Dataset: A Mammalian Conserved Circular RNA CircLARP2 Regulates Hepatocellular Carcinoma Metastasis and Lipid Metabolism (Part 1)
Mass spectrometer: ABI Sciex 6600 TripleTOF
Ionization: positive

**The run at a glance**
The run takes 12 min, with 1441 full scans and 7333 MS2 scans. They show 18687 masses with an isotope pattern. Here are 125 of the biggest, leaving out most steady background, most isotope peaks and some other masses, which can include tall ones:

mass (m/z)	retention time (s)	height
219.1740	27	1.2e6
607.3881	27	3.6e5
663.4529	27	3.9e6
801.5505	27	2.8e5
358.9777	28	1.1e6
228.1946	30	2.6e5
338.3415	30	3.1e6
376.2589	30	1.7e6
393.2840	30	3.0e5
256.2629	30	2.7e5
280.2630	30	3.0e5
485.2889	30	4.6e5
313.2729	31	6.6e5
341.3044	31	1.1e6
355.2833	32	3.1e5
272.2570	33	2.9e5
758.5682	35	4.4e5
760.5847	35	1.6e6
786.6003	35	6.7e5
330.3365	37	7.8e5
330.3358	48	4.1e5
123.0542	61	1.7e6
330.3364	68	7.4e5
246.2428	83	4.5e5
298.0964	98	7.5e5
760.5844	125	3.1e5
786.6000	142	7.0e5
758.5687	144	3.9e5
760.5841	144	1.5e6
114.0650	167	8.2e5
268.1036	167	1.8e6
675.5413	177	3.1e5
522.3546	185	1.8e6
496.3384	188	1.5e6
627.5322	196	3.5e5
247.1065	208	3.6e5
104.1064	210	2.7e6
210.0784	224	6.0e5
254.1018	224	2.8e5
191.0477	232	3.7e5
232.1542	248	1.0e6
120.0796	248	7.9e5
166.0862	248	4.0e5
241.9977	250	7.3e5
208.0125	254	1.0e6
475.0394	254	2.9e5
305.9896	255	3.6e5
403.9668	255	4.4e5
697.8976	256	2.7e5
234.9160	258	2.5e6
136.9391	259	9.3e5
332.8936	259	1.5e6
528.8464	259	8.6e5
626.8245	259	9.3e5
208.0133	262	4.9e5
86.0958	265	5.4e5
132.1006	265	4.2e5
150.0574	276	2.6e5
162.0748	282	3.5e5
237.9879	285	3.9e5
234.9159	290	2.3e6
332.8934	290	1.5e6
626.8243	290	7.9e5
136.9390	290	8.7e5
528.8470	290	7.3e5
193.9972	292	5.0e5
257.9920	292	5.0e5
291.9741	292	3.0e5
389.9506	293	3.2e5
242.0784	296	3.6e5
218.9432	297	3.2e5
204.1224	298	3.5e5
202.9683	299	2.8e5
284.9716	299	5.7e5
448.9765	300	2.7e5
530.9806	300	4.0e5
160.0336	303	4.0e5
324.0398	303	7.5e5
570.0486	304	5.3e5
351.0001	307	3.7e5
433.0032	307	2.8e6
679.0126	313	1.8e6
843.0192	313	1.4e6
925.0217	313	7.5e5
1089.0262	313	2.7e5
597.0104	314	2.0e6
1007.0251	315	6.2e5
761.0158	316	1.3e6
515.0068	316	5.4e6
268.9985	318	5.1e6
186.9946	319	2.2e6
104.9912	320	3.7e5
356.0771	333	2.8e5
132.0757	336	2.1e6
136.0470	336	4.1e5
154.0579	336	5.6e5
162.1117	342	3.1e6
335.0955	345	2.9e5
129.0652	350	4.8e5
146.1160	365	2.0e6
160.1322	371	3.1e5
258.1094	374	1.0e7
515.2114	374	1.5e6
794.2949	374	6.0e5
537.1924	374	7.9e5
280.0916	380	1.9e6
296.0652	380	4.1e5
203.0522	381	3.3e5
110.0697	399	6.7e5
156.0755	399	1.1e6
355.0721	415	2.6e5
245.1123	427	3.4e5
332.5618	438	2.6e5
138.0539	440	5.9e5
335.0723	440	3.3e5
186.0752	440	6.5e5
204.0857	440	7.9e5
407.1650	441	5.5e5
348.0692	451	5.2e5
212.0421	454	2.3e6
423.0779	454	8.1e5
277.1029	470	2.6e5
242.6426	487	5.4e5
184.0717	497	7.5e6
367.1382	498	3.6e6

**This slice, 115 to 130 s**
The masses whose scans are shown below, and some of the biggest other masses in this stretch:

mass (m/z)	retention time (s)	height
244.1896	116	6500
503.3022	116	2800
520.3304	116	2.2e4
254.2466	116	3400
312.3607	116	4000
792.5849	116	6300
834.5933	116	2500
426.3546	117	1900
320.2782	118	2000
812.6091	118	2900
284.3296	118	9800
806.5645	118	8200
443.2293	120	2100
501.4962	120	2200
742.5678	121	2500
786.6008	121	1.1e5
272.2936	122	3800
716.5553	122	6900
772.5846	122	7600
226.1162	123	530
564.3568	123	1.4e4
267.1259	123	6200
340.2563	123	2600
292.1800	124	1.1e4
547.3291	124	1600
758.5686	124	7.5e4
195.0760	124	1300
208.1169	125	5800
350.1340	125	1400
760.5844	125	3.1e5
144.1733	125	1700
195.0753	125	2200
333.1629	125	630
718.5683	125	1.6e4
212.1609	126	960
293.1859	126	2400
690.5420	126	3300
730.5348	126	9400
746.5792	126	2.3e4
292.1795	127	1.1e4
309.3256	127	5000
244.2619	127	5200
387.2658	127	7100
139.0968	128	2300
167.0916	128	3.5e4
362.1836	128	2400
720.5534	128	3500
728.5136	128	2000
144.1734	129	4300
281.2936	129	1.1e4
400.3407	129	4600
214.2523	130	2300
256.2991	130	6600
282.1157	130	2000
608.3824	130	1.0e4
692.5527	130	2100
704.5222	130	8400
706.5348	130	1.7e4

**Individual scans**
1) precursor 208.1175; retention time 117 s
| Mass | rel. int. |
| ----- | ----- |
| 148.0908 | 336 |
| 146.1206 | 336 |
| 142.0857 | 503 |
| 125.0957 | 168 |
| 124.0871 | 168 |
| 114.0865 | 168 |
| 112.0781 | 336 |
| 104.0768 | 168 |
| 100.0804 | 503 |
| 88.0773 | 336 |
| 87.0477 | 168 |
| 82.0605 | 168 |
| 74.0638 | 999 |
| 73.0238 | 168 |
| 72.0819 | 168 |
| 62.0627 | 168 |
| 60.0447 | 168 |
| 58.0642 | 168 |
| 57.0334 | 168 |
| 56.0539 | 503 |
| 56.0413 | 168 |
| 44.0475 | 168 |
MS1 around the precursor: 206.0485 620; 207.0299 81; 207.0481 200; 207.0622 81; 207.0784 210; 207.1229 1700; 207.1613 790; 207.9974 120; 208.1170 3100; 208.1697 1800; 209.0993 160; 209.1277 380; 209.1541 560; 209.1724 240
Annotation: Ion formula probably C8H18NO5+. Some main peaks are unassigned, so the spectrum may be mixed.

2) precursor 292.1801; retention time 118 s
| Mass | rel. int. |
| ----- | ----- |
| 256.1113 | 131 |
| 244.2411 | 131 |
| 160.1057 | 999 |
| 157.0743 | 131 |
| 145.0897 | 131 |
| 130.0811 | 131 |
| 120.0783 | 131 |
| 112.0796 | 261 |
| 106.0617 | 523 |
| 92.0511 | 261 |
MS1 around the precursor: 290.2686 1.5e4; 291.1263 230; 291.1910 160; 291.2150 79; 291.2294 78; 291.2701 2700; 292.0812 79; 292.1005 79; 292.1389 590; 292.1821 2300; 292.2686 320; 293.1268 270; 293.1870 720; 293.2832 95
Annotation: Composition C19H22N3+; not identified further. This scan alone may not settle the call. Some main peaks are unassigned, so the spectrum may be mixed.

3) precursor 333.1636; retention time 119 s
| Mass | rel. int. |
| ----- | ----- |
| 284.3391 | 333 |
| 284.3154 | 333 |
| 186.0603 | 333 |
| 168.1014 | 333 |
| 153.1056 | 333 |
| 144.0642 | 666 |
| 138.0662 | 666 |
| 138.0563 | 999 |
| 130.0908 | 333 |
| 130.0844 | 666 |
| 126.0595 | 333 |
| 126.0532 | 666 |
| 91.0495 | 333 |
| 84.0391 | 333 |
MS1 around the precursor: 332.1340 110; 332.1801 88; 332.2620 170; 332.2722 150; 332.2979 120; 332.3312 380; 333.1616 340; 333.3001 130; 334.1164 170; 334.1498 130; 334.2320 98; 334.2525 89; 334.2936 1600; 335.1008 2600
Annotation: Ion formula probably C14H25N2O7+. The spectrum may be mixed.

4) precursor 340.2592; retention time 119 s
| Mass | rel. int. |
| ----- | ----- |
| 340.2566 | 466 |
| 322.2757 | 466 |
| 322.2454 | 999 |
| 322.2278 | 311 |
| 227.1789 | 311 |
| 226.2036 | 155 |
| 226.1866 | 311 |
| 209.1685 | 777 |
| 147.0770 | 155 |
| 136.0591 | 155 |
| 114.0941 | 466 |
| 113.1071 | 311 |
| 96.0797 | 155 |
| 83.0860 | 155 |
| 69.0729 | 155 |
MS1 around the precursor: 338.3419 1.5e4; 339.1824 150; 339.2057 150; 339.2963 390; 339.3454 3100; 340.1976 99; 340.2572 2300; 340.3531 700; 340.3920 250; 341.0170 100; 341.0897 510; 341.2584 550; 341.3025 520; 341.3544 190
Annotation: Ion formula probably C21H35NNaO+. This ion alone may not settle the call.

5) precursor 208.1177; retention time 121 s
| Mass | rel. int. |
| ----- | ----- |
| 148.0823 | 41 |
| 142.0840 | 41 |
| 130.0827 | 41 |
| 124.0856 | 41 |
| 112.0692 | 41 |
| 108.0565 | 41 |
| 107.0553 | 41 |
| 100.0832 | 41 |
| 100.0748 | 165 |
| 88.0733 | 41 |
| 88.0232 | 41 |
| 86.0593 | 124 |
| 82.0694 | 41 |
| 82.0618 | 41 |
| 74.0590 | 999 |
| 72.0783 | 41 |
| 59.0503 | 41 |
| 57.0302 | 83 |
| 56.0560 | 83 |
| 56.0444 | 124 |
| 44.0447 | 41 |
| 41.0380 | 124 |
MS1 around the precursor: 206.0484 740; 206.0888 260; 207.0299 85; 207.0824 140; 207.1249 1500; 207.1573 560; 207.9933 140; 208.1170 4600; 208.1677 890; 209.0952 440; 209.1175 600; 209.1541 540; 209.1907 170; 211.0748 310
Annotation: Tentatively Miglitol, OCCN1CC(O)C(O)C(O)C1CO (C8H17NO5, [M+H]+). This scan alone may not settle the call.
Candidates for C8H17NO5 [M+H]+, with the chance of each:
- Miglitol, OCCN1CC(O)C(O)C(O)C1CO, p=0.62
- 2,6-bis(hydroxymethyl)-1-methylpiperidine-3,4,5-triol, CN1C(CO)C(O)C(O)C(O)C1CO, p=0.04
- none of these, p=0.34
Peak assignments:
- 41.0380 C3H5+
- 59.0503 C3H7O+
- 74.0590 C3H8NO+
- 86.0593 C4H8NO+
- 100.0748 C5H10NO+

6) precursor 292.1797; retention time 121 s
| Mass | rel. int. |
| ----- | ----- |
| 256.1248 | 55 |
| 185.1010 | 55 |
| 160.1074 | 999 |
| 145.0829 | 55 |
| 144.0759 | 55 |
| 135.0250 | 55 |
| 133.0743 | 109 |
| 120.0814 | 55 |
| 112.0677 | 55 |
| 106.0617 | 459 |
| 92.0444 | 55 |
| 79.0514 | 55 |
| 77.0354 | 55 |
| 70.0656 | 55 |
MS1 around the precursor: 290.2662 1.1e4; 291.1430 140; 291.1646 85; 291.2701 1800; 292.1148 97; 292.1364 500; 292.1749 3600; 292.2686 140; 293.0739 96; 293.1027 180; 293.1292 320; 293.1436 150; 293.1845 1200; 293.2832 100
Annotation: Ion formula probably C19H22N3+. This scan alone may not settle the call. Some main peaks are unassigned, so the spectrum may be mixed.

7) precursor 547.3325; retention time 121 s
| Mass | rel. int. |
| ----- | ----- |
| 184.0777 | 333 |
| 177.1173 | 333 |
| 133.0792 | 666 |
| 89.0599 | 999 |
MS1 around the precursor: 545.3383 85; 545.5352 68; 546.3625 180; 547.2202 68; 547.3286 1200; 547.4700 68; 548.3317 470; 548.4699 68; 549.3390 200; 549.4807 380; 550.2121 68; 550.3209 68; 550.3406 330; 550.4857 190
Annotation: Composition C24H51O13+; not identified further. This scan alone may not settle the call. Some main peaks are unassigned, so the spectrum may be mixed.

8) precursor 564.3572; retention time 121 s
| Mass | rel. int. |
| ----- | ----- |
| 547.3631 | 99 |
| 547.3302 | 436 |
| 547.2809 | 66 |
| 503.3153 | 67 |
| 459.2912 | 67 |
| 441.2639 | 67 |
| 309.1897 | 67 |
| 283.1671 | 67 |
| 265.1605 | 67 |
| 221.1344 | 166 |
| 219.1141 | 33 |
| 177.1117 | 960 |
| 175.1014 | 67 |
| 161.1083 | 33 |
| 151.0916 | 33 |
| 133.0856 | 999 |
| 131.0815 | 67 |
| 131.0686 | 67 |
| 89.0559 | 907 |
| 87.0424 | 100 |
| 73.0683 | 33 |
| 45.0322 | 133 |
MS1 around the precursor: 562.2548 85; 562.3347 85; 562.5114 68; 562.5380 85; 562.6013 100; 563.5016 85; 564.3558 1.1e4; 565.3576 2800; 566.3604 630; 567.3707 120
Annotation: Tentatively dodecaethylene glycol, OCCOCCOCCOCCOCCOCCOCCOCCOCCOCCOCCOCCO (C24H50O13, [M+NH4]+).
Candidates for C24H50O13 [M+NH4]+, with the chance of each:
- dodecaethylene glycol, OCCOCCOCCOCCOCCOCCOCCOCCOCCOCCOCCOCCO, p=0.67
- none of these, p=0.33
Peak assignments:
- 45.0322 C2H5O+
- 133.0856 C6H13O3+
- 177.1117 C8H17O4+
- 265.1605 C19H21O+
- 283.1671 C19H23O2+
- 309.1897 C14H29O7+
- 547.3302 C24H51O13+ (loss of NH3)

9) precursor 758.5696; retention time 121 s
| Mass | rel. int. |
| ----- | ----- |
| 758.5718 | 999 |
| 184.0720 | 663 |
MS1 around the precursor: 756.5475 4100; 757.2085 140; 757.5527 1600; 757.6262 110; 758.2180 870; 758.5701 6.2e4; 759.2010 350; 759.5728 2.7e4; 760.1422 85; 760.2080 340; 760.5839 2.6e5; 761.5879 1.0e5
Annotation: Likely formula C42H80NO8P ([M+H]+, ion C42H81NO8P+).
Peak assignments:
- 184.0720 C5H15NO4P+
- 758.5718 C42H81NO8P+ precursor

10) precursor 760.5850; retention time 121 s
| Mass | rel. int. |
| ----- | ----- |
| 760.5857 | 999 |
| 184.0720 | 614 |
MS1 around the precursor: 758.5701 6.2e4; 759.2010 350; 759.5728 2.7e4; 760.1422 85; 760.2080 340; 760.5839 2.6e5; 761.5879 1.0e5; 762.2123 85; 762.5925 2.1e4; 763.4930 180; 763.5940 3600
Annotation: Likely formula C42H82NO8P ([M+H]+, ion C42H83NO8P+). This scan alone may not settle the call.
Peak assignments:
- 184.0720 C5H15NO4P+
- 760.5857 C42H83NO8P+ precursor

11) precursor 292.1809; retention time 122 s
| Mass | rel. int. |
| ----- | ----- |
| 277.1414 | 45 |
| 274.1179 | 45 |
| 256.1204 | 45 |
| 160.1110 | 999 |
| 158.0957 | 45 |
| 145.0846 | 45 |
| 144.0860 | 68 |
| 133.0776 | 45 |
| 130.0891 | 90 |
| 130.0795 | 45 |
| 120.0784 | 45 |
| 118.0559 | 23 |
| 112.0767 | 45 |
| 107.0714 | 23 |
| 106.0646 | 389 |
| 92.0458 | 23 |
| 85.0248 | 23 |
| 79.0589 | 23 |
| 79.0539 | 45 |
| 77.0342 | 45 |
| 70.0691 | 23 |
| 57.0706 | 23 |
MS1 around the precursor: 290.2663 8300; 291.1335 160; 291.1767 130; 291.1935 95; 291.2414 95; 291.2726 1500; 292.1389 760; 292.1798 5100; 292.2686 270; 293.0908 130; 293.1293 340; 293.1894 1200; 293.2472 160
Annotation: Tentatively CN(N=CC1=[N+](C)c2ccccc2C1(C)C)c1ccccc1 (C19H22N3, [M]+). This scan alone may not settle the call.
Candidates for C19H22N3 [M]+, with the chance of each:
- CN(N=CC1=[N+](C)c2ccccc2C1(C)C)c1ccccc1, p=0.59
- none of these, p=0.41
Peak assignments:
- 79.0539 C6H7+
- 106.0646 C7H8N+
- 158.0957 C11H12N+
- 160.1110 C11H14N+

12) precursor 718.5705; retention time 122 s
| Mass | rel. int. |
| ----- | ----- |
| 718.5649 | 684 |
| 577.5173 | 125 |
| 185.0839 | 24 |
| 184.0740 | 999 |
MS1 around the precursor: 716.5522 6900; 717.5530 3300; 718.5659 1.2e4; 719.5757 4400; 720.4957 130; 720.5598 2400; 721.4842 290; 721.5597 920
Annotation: [M+H]+ of PC O-32:1, C40H80NO7P (rule-based lipid annotation).
Peak assignments:
- 577.5173 C37H69O4+

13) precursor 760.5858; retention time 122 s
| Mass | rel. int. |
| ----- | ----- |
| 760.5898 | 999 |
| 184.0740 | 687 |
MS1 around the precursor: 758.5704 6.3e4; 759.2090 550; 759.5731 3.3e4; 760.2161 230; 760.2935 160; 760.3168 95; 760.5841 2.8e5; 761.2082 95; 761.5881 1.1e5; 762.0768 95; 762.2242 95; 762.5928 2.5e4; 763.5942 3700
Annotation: Likely formula C42H82NO8P ([M+H]+, ion C42H83NO8P+). This scan alone may not settle the call.

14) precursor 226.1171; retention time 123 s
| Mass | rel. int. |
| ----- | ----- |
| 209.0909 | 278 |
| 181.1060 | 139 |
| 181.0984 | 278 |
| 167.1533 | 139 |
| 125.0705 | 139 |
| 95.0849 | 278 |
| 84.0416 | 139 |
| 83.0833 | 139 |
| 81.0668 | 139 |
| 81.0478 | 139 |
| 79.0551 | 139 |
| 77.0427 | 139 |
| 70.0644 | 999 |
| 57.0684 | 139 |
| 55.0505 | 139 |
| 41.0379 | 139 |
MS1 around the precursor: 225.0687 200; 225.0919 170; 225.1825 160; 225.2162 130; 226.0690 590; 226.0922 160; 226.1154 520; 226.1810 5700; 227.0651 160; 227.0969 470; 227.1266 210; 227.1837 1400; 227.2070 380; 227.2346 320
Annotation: Candidate ion formulas, none certain: C10H16N3O3+, score 0.76. If right, neutral C10H15N3O3, [M+H]+. Under C10H16N3O3+: fragments: 209.0909 C10H13N2O3+, 181.0984 C9H13N2O2+, 125.0705 C6H9N2O+, 95.0849 C7H11+, 79.0551 C6H7+, 70.0644 C4H8N+, 57.0684 C4H9+, 41.0379 C3H5+. The spectrum may be mixed.

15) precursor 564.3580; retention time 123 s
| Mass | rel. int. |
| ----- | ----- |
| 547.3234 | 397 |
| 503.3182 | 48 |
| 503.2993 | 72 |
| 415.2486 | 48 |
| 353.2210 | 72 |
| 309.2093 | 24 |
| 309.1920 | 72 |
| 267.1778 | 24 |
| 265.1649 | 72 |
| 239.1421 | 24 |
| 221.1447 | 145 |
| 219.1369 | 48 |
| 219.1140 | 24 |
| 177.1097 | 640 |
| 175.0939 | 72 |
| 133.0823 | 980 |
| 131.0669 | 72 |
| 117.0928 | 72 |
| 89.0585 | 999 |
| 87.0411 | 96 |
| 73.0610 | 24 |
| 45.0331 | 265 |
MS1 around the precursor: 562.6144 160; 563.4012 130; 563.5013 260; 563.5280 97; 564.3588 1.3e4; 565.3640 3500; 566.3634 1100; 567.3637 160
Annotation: Ion formula probably C24H54NO13+. This ion alone may not settle the call. Some main peaks are unassigned, so the spectrum may be mixed.

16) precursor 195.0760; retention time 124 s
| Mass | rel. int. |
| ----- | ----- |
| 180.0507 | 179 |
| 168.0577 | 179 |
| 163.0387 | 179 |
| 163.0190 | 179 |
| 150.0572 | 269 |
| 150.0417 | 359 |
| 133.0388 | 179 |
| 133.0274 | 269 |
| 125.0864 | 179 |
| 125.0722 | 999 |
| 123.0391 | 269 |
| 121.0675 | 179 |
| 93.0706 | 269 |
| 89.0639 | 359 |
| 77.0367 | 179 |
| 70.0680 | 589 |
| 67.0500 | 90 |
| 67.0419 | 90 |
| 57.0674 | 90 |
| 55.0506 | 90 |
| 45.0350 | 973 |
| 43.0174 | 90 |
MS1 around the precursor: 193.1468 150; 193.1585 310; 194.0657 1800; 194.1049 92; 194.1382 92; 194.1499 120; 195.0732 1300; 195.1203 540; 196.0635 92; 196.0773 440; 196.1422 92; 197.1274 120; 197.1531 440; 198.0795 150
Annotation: Fragments with one fitting formula: 125.0722 C6H9N2O+, 93.0706 C7H9+, 43.0174 C2H3O+.

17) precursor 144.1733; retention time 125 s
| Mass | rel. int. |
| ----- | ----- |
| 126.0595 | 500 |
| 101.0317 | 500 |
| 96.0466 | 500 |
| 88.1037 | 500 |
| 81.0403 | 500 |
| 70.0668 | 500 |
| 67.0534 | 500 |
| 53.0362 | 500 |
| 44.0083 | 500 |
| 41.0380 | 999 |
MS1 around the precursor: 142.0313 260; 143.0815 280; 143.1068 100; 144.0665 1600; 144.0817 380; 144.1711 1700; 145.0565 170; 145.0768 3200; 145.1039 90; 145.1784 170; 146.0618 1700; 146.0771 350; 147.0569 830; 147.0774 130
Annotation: Ion formula probably C9H22N+. This scan alone may not settle the call. Some main peaks are unassigned, so the spectrum may be mixed. The spectrum may be mixed.

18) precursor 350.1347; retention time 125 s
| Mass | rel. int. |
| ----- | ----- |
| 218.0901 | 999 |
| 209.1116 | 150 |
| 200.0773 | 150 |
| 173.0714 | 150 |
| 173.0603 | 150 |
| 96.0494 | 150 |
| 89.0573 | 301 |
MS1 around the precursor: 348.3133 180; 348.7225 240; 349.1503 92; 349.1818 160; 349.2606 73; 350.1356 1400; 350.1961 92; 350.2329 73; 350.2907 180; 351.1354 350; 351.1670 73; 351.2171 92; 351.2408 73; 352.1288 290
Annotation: Candidate ion formulas, none certain: C16H20N3O6+, score 0.33.

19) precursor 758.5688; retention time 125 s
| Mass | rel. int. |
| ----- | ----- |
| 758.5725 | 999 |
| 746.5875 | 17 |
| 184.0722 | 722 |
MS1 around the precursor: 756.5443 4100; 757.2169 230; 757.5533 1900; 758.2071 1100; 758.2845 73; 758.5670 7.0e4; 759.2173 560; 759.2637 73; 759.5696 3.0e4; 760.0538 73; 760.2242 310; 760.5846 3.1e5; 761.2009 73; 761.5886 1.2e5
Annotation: Likely formula C42H80NO8P ([M+H]+, ion C42H81NO8P+). Likely class: Glycerophospholipids.
Peak assignments:
- 184.0722 C5H15NO4P+
- 758.5725 C42H81NO8P+ precursor

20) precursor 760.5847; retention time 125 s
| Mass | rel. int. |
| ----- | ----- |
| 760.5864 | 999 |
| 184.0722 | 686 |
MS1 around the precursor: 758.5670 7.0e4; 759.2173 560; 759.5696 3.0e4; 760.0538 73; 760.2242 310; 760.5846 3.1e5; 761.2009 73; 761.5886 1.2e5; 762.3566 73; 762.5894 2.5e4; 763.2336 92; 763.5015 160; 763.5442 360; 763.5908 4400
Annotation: Likely formula C42H82NO8P ([M+H]+, ion C42H83NO8P+). Likely class: Glycerophospholipids.
Peak assignments:
- 184.0722 C5H15NO4P+
- 760.5864 C42H83NO8P+ precursor

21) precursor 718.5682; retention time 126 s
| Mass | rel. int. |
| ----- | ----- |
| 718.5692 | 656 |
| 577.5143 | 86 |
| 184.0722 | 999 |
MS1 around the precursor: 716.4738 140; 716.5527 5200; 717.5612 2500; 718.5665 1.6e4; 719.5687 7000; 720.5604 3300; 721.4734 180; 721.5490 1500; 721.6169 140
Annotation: Likely formula C40H80NO7P ([M+H]+, ion C40H81NO7P+).
Peak assignments:
- 184.0722 C5H15NO4P+
- 718.5692 C40H81NO7P+ precursor

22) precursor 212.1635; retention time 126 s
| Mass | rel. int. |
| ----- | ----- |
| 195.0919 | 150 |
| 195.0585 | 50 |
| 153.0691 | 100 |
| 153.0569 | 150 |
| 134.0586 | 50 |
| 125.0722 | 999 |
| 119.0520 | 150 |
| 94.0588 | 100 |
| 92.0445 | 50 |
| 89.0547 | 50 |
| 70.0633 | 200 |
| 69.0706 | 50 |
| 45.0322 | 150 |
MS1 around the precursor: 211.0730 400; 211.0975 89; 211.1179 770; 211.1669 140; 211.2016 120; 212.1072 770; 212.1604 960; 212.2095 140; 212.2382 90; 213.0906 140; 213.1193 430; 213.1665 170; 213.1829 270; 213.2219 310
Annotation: Fragments with one fitting formula: 69.0706 C5H9+, 45.0322 C2H5O+.

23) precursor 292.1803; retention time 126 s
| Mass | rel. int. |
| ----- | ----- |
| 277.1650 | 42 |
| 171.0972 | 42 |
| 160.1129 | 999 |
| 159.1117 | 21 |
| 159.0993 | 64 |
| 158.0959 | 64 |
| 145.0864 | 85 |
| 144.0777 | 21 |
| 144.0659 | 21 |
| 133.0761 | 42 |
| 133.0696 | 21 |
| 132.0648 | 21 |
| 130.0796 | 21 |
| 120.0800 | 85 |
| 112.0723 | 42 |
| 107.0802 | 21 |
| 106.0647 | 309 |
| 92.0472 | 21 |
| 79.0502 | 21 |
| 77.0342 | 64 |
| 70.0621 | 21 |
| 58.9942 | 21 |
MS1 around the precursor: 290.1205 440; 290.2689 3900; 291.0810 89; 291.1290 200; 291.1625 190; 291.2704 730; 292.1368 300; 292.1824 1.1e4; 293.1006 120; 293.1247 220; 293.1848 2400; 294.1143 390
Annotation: Tentatively CN(N=CC1=[N+](C)c2ccccc2C1(C)C)c1ccccc1 (C19H22N3, [M]+). This scan alone may not settle the call.
Candidates for C19H22N3 [M]+, with the chance of each:
- CN(N=CC1=[N+](C)c2ccccc2C1(C)C)c1ccccc1, p=0.59
- none of these, p=0.41
Peak assignments:
- 106.0647 C7H8N+
- 120.0800 C8H10N+
- 133.0761 C8H9N2+
- 158.0959 C11H12N+
- 160.1129 C11H14N+

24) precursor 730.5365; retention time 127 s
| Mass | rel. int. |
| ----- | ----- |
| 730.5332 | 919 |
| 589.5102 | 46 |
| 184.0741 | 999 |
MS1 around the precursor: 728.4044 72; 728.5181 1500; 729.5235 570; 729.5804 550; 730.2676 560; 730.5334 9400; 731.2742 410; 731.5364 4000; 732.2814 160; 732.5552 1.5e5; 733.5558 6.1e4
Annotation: phosphatidylcholine; PC 32:2; C40H76NO8P; [M+H]+. Only the total of carbons and double bonds is known.

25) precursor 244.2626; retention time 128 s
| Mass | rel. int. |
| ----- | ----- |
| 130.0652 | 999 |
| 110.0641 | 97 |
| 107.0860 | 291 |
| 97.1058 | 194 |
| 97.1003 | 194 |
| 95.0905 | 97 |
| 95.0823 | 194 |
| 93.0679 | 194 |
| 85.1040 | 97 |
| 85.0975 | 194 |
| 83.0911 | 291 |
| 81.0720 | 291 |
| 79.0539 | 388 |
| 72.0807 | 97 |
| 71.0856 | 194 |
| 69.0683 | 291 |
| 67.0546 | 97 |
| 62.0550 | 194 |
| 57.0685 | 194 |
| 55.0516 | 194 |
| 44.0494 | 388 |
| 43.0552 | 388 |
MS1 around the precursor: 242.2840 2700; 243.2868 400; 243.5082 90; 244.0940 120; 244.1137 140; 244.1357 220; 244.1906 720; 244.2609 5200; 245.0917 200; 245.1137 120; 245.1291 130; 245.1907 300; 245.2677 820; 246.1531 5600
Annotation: Ion formula probably C15H34NO+.

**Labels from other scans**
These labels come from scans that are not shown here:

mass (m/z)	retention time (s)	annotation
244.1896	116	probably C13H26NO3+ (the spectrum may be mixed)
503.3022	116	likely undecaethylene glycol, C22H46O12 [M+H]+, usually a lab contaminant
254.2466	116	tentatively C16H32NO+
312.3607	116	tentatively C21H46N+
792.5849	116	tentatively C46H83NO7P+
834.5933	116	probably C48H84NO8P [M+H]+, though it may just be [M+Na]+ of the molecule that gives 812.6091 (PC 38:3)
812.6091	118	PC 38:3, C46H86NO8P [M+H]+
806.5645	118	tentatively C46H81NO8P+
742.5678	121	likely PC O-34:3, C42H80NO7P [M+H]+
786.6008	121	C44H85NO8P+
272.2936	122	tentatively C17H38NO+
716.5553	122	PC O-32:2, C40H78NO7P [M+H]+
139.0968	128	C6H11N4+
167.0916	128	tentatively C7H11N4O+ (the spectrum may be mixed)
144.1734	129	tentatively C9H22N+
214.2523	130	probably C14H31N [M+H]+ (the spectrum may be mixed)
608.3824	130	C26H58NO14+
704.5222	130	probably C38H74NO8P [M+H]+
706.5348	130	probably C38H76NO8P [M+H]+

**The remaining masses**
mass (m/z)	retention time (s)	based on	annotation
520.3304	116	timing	probably [M+NH4]+ of the molecule that gives 503.3022 (likely undecaethylene glycol), usually a lab contaminant
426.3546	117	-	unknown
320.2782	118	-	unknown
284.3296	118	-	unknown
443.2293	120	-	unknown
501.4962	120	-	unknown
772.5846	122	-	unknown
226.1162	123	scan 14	unknown
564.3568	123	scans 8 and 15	tentatively dodecaethylene glycol, C24H50O13 [M+NH4]+, usually a lab contaminant
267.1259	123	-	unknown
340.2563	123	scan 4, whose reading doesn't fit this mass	unknown
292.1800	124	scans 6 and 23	tentatively CN(N=CC1=[N+](C)c2ccccc2C1(C)C)c1ccccc1, C19H22N3 [M]+
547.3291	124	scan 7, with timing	probably [M+H]+ of the molecule that gives 564.3568 (tentatively dodecaethylene glycol), usually a lab contaminant
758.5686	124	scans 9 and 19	probably C42H80NO8P [M+H]+
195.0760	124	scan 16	unknown
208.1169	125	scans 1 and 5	tentatively Miglitol, C8H17NO5 [M+H]+
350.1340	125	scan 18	unknown
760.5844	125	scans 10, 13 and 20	probably C42H82NO8P [M+H]+
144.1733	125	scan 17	tentatively C9H22N+ (the spectrum may be mixed)
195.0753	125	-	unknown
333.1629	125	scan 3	tentatively C14H25N2O7+ (the spectrum may be mixed)
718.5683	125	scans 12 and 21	PC O-32:1, C40H80NO7P [M+H]+
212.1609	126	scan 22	unknown
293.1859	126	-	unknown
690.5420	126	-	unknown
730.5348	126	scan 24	PC 32:2, C40H76NO8P [M+H]+
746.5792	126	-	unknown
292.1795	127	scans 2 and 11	tentatively CN(N=CC1=[N+](C)c2ccccc2C1(C)C)c1ccccc1, C19H22N3 [M]+
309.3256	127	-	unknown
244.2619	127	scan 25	tentatively C15H34NO+
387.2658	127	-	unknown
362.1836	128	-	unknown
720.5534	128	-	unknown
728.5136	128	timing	probably [M+Na]+ of the molecule that gives 706.5348 (C38H76NO8P)
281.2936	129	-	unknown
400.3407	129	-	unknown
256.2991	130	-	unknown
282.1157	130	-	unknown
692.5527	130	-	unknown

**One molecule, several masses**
- At 116 s, 2 masses probably come from one molecule, likely undecaethylene glycol (C22H46O12), usually a lab contaminant: 503.3022 [M+H]+ and 520.3304 [M+NH4]+.
- At 123 s, 2 masses probably come from one molecule, tentatively dodecaethylene glycol (C24H50O13), usually a lab contaminant: 564.3568 [M+NH4]+ and 547.3291 [M+H]+.
- At 130 s, 2 masses probably come from one molecule, C38H76NO8P: 706.5348 [M+H]+ and 728.5136 [M+Na]+.